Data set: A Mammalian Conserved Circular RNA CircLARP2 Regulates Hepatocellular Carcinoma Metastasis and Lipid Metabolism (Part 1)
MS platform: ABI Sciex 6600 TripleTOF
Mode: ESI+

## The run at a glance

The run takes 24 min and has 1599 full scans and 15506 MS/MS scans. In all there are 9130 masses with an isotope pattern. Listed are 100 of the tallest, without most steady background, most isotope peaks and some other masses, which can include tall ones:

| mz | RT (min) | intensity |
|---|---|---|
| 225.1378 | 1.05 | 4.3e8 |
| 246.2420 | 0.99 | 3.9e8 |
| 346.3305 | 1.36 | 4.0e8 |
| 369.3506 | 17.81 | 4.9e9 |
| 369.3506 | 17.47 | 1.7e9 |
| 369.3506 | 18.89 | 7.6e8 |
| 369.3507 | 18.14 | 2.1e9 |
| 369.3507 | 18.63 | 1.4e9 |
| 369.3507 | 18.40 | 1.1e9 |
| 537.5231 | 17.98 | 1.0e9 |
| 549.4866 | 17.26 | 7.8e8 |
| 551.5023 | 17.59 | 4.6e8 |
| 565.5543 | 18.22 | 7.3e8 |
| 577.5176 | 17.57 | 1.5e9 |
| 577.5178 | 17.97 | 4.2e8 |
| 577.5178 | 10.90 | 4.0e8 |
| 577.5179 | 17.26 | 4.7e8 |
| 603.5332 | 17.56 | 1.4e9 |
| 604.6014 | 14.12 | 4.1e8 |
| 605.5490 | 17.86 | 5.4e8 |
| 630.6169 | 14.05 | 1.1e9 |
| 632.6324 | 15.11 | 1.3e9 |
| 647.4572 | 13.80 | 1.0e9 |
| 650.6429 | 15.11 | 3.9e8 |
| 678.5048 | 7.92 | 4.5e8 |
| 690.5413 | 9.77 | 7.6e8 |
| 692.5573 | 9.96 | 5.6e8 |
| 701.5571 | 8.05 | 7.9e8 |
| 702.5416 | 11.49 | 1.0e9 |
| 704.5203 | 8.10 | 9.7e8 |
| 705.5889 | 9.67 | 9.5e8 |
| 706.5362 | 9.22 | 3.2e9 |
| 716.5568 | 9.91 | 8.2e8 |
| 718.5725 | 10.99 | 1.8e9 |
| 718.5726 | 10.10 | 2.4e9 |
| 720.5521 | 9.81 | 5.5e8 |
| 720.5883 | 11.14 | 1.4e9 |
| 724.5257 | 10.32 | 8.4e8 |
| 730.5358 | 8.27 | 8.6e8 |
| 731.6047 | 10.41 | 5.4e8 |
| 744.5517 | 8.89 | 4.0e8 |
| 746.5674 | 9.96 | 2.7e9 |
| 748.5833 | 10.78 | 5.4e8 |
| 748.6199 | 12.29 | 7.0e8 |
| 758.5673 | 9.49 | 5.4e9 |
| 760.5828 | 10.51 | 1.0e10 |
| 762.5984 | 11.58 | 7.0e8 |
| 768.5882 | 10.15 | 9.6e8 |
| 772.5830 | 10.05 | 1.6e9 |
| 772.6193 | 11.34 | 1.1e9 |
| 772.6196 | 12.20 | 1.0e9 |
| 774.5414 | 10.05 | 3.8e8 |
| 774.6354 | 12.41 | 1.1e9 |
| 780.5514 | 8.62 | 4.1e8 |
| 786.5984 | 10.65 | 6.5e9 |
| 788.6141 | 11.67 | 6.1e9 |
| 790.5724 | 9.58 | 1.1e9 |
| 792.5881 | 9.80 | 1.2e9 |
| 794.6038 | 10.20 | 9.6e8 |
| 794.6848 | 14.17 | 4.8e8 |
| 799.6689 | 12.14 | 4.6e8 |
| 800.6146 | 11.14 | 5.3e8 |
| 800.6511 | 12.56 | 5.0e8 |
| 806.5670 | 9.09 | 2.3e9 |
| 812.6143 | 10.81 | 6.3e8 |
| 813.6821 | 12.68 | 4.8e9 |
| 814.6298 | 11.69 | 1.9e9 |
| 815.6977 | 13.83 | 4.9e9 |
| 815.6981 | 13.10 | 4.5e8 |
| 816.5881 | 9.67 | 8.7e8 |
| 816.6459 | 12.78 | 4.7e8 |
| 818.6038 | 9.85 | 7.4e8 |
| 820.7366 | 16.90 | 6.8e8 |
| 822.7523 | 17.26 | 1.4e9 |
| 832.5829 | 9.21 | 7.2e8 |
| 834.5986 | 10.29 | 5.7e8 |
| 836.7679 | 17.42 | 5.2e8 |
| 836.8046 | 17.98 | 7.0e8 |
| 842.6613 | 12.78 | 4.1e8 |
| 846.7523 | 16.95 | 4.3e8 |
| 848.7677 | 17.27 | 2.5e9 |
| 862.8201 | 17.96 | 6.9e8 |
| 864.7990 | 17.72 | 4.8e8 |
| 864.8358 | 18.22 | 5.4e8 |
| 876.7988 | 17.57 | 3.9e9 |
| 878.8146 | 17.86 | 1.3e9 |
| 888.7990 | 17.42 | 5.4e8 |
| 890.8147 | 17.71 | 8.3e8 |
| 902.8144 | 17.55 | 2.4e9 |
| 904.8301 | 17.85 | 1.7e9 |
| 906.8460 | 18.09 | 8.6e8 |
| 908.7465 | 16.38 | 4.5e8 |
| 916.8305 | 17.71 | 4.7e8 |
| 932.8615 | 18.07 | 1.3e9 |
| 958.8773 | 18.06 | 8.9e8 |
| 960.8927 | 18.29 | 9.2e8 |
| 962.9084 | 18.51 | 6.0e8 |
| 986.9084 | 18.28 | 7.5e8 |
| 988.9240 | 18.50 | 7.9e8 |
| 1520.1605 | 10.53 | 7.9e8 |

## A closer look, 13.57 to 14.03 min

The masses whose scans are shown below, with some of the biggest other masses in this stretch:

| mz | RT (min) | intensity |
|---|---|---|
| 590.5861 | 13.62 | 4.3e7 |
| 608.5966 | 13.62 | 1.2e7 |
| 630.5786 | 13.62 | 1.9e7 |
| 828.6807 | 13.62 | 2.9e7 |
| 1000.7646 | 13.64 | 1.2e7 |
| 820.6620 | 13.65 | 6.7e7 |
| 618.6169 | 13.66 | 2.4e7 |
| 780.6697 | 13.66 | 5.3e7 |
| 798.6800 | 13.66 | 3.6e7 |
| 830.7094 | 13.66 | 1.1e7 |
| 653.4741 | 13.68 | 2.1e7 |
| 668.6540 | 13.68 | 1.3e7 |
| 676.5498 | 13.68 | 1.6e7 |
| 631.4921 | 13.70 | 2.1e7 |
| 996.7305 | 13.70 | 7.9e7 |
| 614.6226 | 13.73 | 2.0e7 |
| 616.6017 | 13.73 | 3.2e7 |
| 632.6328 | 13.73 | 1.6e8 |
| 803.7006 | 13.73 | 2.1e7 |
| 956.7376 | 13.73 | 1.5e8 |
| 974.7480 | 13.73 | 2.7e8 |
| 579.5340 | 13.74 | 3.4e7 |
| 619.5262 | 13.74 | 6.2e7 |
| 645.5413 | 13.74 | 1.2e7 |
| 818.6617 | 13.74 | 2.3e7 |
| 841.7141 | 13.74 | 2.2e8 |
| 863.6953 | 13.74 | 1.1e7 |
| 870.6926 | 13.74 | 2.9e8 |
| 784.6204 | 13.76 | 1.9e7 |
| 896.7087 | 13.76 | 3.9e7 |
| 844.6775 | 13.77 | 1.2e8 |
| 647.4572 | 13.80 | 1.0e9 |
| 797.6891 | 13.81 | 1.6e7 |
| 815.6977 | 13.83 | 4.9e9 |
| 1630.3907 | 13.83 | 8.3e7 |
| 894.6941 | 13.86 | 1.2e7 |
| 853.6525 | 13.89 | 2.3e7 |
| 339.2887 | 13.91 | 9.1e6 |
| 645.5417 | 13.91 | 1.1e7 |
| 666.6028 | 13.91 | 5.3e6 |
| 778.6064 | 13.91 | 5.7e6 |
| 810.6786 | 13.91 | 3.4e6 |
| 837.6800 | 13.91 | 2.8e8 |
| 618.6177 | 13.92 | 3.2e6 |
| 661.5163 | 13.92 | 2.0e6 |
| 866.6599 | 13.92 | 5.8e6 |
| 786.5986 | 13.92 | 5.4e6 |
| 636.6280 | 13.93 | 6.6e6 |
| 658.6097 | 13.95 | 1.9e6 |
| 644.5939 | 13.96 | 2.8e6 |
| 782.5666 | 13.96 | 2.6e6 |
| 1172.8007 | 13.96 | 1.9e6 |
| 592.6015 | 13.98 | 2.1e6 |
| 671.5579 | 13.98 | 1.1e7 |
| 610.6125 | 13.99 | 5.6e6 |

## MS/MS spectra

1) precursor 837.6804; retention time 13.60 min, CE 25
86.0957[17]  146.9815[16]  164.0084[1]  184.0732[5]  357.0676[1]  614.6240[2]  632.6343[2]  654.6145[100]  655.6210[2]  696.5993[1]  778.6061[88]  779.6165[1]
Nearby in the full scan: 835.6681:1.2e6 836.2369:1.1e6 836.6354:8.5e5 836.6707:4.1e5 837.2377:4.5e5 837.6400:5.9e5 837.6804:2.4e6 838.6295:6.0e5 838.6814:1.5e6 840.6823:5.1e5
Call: Likely the lipid SM 42:1;O2 (C47H95N2O6P, [M+Na]+). Estimated probability 0.84.
Peak formulas, by exact mass: 654.6145 C42H81NNaO2+ | 146.9815 C2H5NaO4P+ | 86.0957 C5H12N+

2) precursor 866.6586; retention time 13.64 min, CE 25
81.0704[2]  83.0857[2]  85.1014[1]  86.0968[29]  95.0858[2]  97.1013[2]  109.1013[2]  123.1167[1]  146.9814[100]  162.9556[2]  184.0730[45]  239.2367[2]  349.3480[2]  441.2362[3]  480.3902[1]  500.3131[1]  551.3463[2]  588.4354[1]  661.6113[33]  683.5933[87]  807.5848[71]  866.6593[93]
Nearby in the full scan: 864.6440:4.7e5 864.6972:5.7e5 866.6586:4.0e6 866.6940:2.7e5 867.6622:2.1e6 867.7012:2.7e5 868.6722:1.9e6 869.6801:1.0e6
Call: Likely the lipid PC 40:1 (C48H94NO8P, [M+Na]+). Another ion of the same compound would help confirm this. Estimated probability 0.83.
Peak formulas, by exact mass: 866.6593 C48H94NNaO8P+ (precursor) | 683.5933 C43H80NaO4+ | 146.9814 C2H5NaO4P+ | 86.0968 C5H12N+

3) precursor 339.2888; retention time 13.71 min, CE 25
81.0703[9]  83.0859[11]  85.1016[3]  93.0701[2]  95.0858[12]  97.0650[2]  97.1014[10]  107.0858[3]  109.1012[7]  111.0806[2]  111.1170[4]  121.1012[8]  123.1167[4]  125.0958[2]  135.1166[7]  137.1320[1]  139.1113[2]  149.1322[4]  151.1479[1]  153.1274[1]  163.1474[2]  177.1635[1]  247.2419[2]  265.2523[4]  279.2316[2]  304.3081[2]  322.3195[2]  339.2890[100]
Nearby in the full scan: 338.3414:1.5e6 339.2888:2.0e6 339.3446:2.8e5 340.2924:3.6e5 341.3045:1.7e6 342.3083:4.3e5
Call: The ion is C21H39O3+. May be an in-source fragment. Estimated probability 1.00.
Peak formulas, by exact mass: 339.2890 C21H39O3+ (precursor) | 279.2316 C18H31O2+ (C3H8O lost) | 265.2523 C18H33O+ (C3H6O2 lost) | 247.2419 C18H31+ (C3H8O3 lost) | 177.1635 C13H21+ | 163.1474 C12H19+ | 153.1274 C10H17O+ | 151.1479 C11H19+ | 149.1322 C11H17+ | 139.1113 C9H15O+ | 137.1320 C10H17+ | 135.1166 C10H15+ | 125.0958 C8H13O+ | 123.1167 C9H15+ | 121.1012 C9H13+ | 111.1170 C8H15+ | 111.0806 C7H11O+ | 109.1012 C8H13+ | 107.0858 C8H11+ | 97.1014 C7H13+ | 97.0650 C6H9O+ | 95.0858 C7H11+ | 93.0701 C7H9+ | 85.1016 C6H13+ | 83.0859 C6H11+ | 81.0703 C6H9+

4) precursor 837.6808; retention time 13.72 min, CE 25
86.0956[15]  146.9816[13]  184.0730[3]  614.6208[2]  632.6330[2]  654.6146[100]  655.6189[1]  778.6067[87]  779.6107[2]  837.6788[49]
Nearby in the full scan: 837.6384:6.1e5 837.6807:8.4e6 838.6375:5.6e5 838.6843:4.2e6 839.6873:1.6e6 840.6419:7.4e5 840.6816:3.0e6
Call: Likely the lipid SM 42:1;O2 (C47H95N2O6P, [M+Na]+). Estimated probability 0.84.
Peak formulas, by exact mass: 837.6788 C47H95N2NaO6P+ (precursor) | 778.6067 C44H86NNaO6P+ (C3H9N lost) | 654.6146 C42H81NNaO2+ | 146.9816 C2H5NaO4P+ | 86.0956 C5H12N+

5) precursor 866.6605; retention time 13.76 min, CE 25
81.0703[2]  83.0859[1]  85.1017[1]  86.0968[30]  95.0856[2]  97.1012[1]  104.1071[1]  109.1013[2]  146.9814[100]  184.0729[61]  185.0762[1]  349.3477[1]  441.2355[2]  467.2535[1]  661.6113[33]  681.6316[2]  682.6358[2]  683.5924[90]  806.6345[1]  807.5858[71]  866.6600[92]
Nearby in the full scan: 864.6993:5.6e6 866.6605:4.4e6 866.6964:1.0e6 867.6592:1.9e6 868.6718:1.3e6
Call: Lipid PC 40:1 (C48H94NO8P, [M+Na]+); chains and positions are not fixed. Another ion of the same compound would help confirm this. Estimated probability 0.92.
Peak formulas, by exact mass: 866.6600 C48H94NNaO8P+ (precursor) | 807.5858 C45H85NaO8P+ (C3H9N lost) | 146.9814 C2H5NaO4P+ | 86.0968 C5H12N+

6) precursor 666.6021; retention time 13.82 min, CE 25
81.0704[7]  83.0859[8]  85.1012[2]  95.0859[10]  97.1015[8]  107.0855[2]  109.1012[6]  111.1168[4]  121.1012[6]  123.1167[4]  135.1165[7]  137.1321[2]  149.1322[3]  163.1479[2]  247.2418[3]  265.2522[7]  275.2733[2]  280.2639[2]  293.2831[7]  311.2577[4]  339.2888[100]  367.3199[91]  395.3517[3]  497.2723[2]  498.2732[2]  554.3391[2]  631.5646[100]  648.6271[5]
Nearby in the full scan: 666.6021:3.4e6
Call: [M+NH4]+ of DG 18:1_20:1, C41H76O5 (rule-based lipid annotation). Double-bond positions are not determined.
Peak formulas, by exact mass: 631.5646 C41H75O4+ (H2O + NH3 lost) | 367.3199 C23H43O3+ | 339.2888 C21H39O3+ | 265.2522 C18H33O+ | 135.1165 C10H15+ | 123.1167 C9H15+ | 121.1012 C9H13+ | 109.1012 C8H13+ | 97.1015 C7H13+ | 95.0859 C7H11+ | 83.0859 C6H11+ | 81.0704 C6H9+

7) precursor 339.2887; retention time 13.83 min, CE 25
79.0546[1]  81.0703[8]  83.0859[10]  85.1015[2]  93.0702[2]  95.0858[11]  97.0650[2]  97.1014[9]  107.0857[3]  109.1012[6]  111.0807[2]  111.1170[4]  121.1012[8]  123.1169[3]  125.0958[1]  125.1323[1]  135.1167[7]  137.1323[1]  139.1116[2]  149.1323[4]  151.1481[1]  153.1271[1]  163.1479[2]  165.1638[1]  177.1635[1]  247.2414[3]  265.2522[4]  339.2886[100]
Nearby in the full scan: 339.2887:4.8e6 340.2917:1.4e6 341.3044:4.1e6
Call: The ion is C21H39O3+. Estimated probability 1.00. Likely class: Glycerolipids. May be an in-source fragment.
Peak formulas, by exact mass: 339.2886 C21H39O3+ (precursor) | 265.2522 C18H33O+ (C3H6O2 lost) | 247.2414 C18H31+ (C3H8O3 lost) | 177.1635 C13H21+ | 165.1638 C12H21+ | 163.1479 C12H19+ | 153.1271 C10H17O+ | 151.1481 C11H19+ | 149.1323 C11H17+ | 139.1116 C9H15O+ | 137.1323 C10H17+ | 135.1167 C10H15+ | 125.1323 C9H17+ | 125.0958 C8H13O+ | 123.1169 C9H15+ | 121.1012 C9H13+ | 111.1170 C8H15+ | 111.0807 C7H11O+ | 109.1012 C8H13+ | 107.0857 C8H11+ | 97.1014 C7H13+ | 97.0650 C6H9O+ | 95.0858 C7H11+ | 93.0702 C7H9+ | 85.1015 C6H13+ | 83.0859 C6H11+ | 81.0703 C6H9+ | 79.0546 C6H7+

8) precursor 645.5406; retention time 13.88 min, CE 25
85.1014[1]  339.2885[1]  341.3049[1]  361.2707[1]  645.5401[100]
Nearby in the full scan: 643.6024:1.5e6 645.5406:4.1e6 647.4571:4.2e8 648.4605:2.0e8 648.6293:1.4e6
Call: Best ion formula, uncertain: C39H74NaO5+.
Peak formulas, by exact mass: 645.5401 C39H74NaO5+ (precursor) | 361.2707 C21H38NaO3+ | 341.3049 C21H41O3+ | 339.2885 C21H39O3+ | 85.1014 C6H13+

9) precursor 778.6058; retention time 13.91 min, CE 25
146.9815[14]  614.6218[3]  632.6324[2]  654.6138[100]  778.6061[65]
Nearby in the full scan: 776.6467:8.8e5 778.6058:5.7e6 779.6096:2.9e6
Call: Comes out with scan 4, which has this ion among its fragments, so it may be a piece formed before the scan. From this scan alone: Best ion formula, uncertain: C44H86NNaO6P+. Another ion of the same compound would help confirm this.

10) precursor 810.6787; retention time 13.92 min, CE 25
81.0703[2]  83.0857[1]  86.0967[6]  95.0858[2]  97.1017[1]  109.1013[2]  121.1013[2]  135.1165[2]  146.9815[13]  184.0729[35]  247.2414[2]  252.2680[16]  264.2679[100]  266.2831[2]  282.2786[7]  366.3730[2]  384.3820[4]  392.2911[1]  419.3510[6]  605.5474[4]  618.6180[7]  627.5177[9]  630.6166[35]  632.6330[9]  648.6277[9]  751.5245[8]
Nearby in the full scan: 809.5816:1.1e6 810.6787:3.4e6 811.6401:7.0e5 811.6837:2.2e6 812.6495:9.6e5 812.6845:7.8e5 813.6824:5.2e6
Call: hexosylceramide; HexCer 18:1;O2/24:1; C48H91NO8; [M+H]+. Double-bond positions are not determined.
Peak formulas, by exact mass: 648.6277 C42H82NO3+ | 632.6330 C42H82NO2+ | 618.6180 C41H80NO2+ | 419.3510 C27H47O3+ | 282.2786 C18H36NO+ | 264.2679 C18H34N+ | 252.2680 C17H34N+

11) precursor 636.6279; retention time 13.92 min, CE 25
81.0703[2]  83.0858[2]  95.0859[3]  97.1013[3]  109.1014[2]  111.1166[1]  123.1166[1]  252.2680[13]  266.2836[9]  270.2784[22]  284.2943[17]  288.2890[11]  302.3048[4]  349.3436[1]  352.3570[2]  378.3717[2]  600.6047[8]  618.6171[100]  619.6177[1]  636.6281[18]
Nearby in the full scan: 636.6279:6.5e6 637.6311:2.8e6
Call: Tentatively the lipid Cer 41:1;O2 (C41H81NO3, [M+H]+). Estimated probability 0.54.
Peak formulas, by exact mass: 636.6281 C41H82NO3+ (precursor) | 618.6171 C41H80NO2+ (H2O lost) | 302.3048 C18H40NO2+ | 288.2890 C17H38NO2+ | 284.2943 C18H38NO+ | 270.2784 C17H36NO+ | 266.2836 C18H36N+ | 252.2680 C17H34N+

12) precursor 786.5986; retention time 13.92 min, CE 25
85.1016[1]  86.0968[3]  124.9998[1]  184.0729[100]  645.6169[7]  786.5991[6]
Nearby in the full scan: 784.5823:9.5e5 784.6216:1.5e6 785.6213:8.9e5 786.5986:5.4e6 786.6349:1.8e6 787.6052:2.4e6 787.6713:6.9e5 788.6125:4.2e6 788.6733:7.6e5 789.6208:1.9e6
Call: PC 36:2, C44H84NO8P, [M+H]+; phosphatidylcholine by its class-specific fragments. Only the total of carbons and double bonds is known.
Peak formulas, by exact mass: 786.5991 C44H85NO8P+ (precursor) | 645.6169 C43H81O3+ | 184.0729 C5H15NO4P+

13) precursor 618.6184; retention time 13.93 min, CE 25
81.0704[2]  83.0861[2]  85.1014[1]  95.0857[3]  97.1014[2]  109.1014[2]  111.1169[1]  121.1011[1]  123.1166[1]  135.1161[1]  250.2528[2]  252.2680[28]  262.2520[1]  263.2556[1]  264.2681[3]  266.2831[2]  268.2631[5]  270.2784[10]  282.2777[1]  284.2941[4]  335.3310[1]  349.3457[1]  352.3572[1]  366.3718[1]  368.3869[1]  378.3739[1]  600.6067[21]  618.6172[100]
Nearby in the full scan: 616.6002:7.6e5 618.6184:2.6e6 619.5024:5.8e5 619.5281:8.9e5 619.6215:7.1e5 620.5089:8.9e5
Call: Formula only (level 4): ion C41H80NO2+; adduct uncertain.
Peak formulas, by exact mass: 618.6172 C41H80NO2+ (precursor) | 600.6067 C41H78NO+ (H2O lost) | 378.3739 C25H48NO+ | 284.2941 C18H38NO+ | 270.2784 C17H36NO+ | 268.2631 C17H34NO+ | 264.2681 C18H34N+ | 252.2680 C17H34N+ | 250.2528 C17H32N+ | 111.1169 C8H15+ | 109.1014 C8H13+ | 97.1014 C7H13+ | 95.0857 C7H11+ | 83.0861 C6H11+ | 81.0704 C6H9+

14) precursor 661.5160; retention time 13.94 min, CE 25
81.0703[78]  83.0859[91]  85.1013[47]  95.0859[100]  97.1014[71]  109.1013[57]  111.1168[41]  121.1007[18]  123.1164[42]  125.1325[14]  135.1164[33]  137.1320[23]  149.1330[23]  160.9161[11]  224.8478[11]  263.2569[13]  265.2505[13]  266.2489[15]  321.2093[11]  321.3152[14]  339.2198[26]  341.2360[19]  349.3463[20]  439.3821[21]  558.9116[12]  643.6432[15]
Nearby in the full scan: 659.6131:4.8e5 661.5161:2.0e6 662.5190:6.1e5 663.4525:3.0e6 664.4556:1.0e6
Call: Best ion formula, uncertain: C39H74KO5+.
Peak formulas, by exact mass: 349.3463 C24H45O+ | 321.3152 C22H41O+ | 149.1330 C11H17+ | 137.1320 C10H17+ | 135.1164 C10H15+ | 125.1325 C9H17+ | 123.1164 C9H15+ | 121.1007 C9H13+ | 111.1168 C8H15+ | 109.1013 C8H13+ | 97.1014 C7H13+ | 95.0859 C7H11+ | 85.1013 C6H13+ | 83.0859 C6H11+ | 81.0703 C6H9+

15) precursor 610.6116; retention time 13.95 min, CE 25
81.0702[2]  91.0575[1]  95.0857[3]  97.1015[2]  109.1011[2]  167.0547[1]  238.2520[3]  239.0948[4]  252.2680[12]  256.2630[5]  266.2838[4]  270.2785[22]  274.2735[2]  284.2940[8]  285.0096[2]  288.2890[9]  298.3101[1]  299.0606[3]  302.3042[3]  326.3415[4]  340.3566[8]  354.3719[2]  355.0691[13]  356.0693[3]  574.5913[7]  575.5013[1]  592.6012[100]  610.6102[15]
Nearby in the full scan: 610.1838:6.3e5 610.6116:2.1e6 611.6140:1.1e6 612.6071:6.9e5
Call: Likely formula C39H79NO3 ([M+H]+, ion C39H80NO3+). Estimated probability 0.96.
Peak formulas, by exact mass: 610.6102 C39H80NO3+ (precursor) | 592.6012 C39H78NO2+ (H2O lost) | 574.5913 C39H76NO+ (2 H2O lost) | 340.3566 C22H46NO+ | 288.2890 C17H38NO2+ | 270.2785 C17H36NO+ | 256.2630 C16H34NO+ | 252.2680 C17H34N+

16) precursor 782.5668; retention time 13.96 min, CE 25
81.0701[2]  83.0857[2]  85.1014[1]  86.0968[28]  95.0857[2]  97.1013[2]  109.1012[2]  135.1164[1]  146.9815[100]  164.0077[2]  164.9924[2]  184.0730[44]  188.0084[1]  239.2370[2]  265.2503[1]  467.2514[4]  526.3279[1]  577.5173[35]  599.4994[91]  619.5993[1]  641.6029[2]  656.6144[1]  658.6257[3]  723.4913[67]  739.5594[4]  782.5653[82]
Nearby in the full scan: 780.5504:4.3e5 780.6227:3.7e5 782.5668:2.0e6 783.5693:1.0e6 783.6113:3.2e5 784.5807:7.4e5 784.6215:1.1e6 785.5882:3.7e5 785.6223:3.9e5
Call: Lipid PC 34:1 (C42H82NO8P, [M+Na]+); chains and positions are not fixed. Estimated probability 0.96.
Peak formulas, by exact mass: 782.5653 C42H82NNaO8P+ (precursor) | 577.5173 C35H70NaO4+ | 146.9815 C2H5NaO4P+ | 86.0968 C5H12N+

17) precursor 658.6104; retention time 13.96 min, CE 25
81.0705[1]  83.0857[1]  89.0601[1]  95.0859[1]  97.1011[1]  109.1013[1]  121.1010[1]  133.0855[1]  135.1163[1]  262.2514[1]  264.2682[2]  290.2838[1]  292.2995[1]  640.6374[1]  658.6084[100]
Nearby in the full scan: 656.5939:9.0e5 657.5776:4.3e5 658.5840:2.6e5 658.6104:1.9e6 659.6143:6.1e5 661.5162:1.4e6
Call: Appears at about the same time as scan 11, and together they fit one molecule, C41H81NO3, as [M+H]+ there and [M+Na]+ here. Likely the lipid Cer 41:1;O2 (C41H81NO3, [M+Na]+). Another ion of the same compound would help confirm this. Estimated probability 0.71.
Peak formulas, by exact mass: 658.6084 C41H81NNaO3+ (precursor) | 292.2995 C20H38N+ | 290.2838 C20H36N+ | 264.2682 C18H34N+ | 262.2514 C16H33NNa+ | 135.1163 C10H15+ | 121.1010 C9H13+ | 109.1013 C8H13+ | 97.1011 C7H13+ | 95.0859 C7H11+ | 83.0857 C6H11+ | 81.0705 C6H9+

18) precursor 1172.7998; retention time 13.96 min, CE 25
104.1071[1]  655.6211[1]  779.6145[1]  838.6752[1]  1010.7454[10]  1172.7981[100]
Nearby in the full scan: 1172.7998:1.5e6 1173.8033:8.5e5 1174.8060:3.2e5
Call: [M+Na]+ of C61H115NO18; a weak lead is CCCCCCCCCCCCCCCCCCCCCCCCC=CC(O)C(COC1OC(CO)C(OC2OC(CO)C(OC3OC(CO)C(O)C(O)C3O)C(O)C2O)C(O)C1O)NC(=O)CCCCCCCCCCCCC or something close to it. Another ion of the same compound would help confirm this. Estimated probability 0.52.
Peak formulas, by exact mass: 1172.7981 C61H115NNaO18+ (precursor) | 1010.7454 C55H105NNaO13+ | 104.1071 C5H14NO+

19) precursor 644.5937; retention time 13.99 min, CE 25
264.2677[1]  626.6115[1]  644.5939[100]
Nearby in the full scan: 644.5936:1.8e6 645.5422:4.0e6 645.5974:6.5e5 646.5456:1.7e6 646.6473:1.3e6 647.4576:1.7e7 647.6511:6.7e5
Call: The ion is C40H79NNaO3+. Another ion of the same compound would help confirm this.

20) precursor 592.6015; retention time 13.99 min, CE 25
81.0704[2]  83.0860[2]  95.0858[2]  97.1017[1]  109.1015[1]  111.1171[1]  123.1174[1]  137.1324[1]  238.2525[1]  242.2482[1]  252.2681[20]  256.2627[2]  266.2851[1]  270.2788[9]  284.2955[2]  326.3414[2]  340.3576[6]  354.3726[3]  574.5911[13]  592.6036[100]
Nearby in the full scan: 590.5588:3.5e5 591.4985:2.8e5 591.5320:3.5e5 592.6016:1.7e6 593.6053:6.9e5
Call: Comes out with scan 15, and the two masses fit one molecule, C39H79NO3, as [M+H]+ there and [M+H-H2O]+ here. So this ion is probably C39H78NO2+.
Peak formulas, by exact mass: 592.6036 C39H78NO2+ (precursor) | 574.5911 C39H76NO+ (H2O lost) | 354.3726 C23H48NO+ | 340.3576 C22H46NO+ | 326.3414 C21H44NO+ | 284.2955 C18H38NO+ | 270.2788 C17H36NO+ | 266.2851 C18H36N+ | 256.2627 C16H34NO+ | 252.2681 C17H34N+ | 238.2525 C16H32N+ | 109.1015 C8H13+ | 97.1017 C7H13+ | 95.0858 C7H11+ | 83.0860 C6H11+ | 81.0704 C6H9+

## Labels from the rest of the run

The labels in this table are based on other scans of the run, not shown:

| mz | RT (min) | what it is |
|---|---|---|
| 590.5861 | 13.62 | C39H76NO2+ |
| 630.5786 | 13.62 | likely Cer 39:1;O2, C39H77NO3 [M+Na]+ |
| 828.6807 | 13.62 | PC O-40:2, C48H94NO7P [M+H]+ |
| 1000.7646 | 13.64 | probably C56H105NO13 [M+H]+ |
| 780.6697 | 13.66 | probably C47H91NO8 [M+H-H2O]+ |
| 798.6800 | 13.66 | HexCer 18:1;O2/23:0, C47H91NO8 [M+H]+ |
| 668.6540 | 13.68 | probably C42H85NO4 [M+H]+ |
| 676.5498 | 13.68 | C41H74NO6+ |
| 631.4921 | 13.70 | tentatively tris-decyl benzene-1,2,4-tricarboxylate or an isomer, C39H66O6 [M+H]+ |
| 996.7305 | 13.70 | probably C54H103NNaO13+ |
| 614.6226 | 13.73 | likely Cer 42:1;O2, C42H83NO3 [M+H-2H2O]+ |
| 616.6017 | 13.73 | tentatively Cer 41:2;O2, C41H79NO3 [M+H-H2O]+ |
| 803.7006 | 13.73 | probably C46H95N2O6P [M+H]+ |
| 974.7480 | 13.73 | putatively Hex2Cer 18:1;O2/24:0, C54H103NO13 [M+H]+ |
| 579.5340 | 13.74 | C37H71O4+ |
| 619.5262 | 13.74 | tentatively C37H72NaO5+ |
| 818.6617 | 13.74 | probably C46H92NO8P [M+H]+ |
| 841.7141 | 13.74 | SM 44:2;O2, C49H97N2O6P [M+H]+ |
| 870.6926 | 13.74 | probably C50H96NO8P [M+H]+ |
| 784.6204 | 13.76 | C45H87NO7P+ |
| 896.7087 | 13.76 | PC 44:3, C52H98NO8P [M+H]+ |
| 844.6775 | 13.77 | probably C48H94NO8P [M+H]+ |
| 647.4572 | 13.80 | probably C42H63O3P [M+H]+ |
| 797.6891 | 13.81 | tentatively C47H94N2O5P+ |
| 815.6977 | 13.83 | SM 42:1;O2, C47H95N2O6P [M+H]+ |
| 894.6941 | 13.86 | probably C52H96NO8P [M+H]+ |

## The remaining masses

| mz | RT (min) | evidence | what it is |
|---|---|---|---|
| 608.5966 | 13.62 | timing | probably [M+H]+ of the molecule that gives 630.5786 (likely Cer 39:1;O2) |
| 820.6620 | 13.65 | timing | probably [M+Na]+ of the molecule that gives 798.6800 (HexCer 18:1;O2/23:0) |
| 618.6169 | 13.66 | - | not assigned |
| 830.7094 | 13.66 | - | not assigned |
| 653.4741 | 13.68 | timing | probably [M+Na]+ of the molecule that gives 631.4921 (tentatively tris-decyl benzene-1,2,4-tricarboxylate or an isomer) |
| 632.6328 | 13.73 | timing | probably [M+H-H2O]+ of the molecule that gives 614.6226 (likely Cer 42:1;O2) |
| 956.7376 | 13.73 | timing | probably [M+H-H2O]+ of the molecule that gives 974.7480 (putatively Hex2Cer 18:1;O2/24:0) |
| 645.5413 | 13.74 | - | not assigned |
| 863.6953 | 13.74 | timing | probably [M+Na]+ of the molecule that gives 841.7141 (SM 44:2;O2) |
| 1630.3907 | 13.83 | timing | probably [2M+H]+ of the molecule that gives 815.6977 (SM 42:1;O2) |
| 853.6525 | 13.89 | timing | probably [M+K]+ of the molecule that gives 837.6800 (likely SM 42:1;O2) |
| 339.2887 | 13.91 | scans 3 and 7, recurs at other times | C21H39O3+ (perhaps background, or a peak's tail) |
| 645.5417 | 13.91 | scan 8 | tentatively C39H74NaO5+ |
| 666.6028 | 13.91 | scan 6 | DG 18:1_20:1, C41H76O5 [M+NH4]+ |
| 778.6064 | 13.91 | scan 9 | tentatively C44H86NNaO6P+ |
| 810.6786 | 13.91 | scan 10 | HexCer 18:1;O2/24:1, C48H91NO8 [M+H]+ |
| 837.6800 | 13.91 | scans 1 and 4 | likely SM 42:1;O2, C47H95N2O6P [M+Na]+ |
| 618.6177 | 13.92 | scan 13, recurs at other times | C41H80NO2+ (perhaps background, or a peak's tail) |
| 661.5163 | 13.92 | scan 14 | tentatively C39H74KO5+ |
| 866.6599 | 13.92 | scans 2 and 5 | likely PC 40:1, C48H94NO8P [M+Na]+ |
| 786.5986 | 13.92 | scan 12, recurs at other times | PC 36:2, C44H84NO8P [M+H]+ (perhaps background, or a peak's tail) |
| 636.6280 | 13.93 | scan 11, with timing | probably [M+H]+ of the molecule that gives 658.6097 (likely Cer 41:1;O2) |
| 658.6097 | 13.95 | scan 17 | likely Cer 41:1;O2, C41H81NO3 [M+Na]+ |
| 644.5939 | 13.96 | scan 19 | probably C40H79NNaO3+ |
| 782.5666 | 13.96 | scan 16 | PC 34:1, C42H82NO8P [M+Na]+ |
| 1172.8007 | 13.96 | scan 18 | tentatively CCCCCCCCCCCCCCCCCCCCCCCCC=CC(O)C(COC1OC(CO)C(OC2OC(CO)C(OC3OC(CO)C(O)C(O)C3O)C(O)C2O)C(O)C1O)NC(=O)CCCCCCCCCCCCC or an isomer, C61H115NO18 [M+Na]+ |
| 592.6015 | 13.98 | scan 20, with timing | probably [M+H-H2O]+ of the molecule that gives 610.6125 (C39H79NO3) |
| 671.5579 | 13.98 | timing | probably [M+Na]+ of the molecule that gives 666.6028 (DG 18:1_20:1) |
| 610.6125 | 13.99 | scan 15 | probably C39H79NO3 [M+H]+ |

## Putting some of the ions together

- At 13.62 min, 2 masses probably come from one molecule, likely Cer 39:1;O2 (C39H77NO3): 630.5786 [M+Na]+ and 608.5966 [M+H]+.
- At 13.66 min, 2 masses probably come from one molecule, HexCer 18:1;O2/23:0 (C47H91NO8): 798.6800 [M+H]+ and 820.6620 [M+Na]+.
- At 13.70 min, 2 masses probably come from one molecule, tentatively tris-decyl benzene-1,2,4-tricarboxylate or an isomer (C39H66O6): 631.4921 [M+H]+ and 653.4741 [M+Na]+.
- At 13.73 min, 2 masses probably come from one molecule, putatively Hex2Cer 18:1;O2/24:0 (C54H103NO13): 974.7480 [M+H]+ and 956.7376 [M+H-H2O]+.
- At 13.73 min, 2 masses probably come from one molecule, likely Cer 42:1;O2 (C42H83NO3): 614.6226 [M+H-2H2O]+ and 632.6328 [M+H-H2O]+.
- At 13.74 min, 2 masses probably come from one molecule, SM 44:2;O2 (C49H97N2O6P): 841.7141 [M+H]+ and 863.6953 [M+Na]+.
- At 13.83 min, 2 masses probably come from one molecule, SM 42:1;O2 (C47H95N2O6P): 815.6977 [M+H]+ and 1630.3907 [2M+H]+.
- At 13.91 min, 2 masses probably come from one molecule, likely SM 42:1;O2 (C47H95N2O6P): 837.6800 [M+Na]+ and 853.6525 [M+K]+.
- At 13.91 min, 2 masses probably come from one molecule, DG 18:1_20:1 (C41H76O5): 666.6028 [M+NH4]+ and 671.5579 [M+Na]+.
- At 13.95 min, 2 masses probably come from one molecule, likely Cer 41:1;O2 (C41H81NO3): 658.6097 [M+Na]+ and 636.6280 [M+H]+.
- At 13.99 min, 2 masses probably come from one molecule, C39H79NO3: 610.6125 [M+H]+ and 592.6015 [M+H-H2O]+.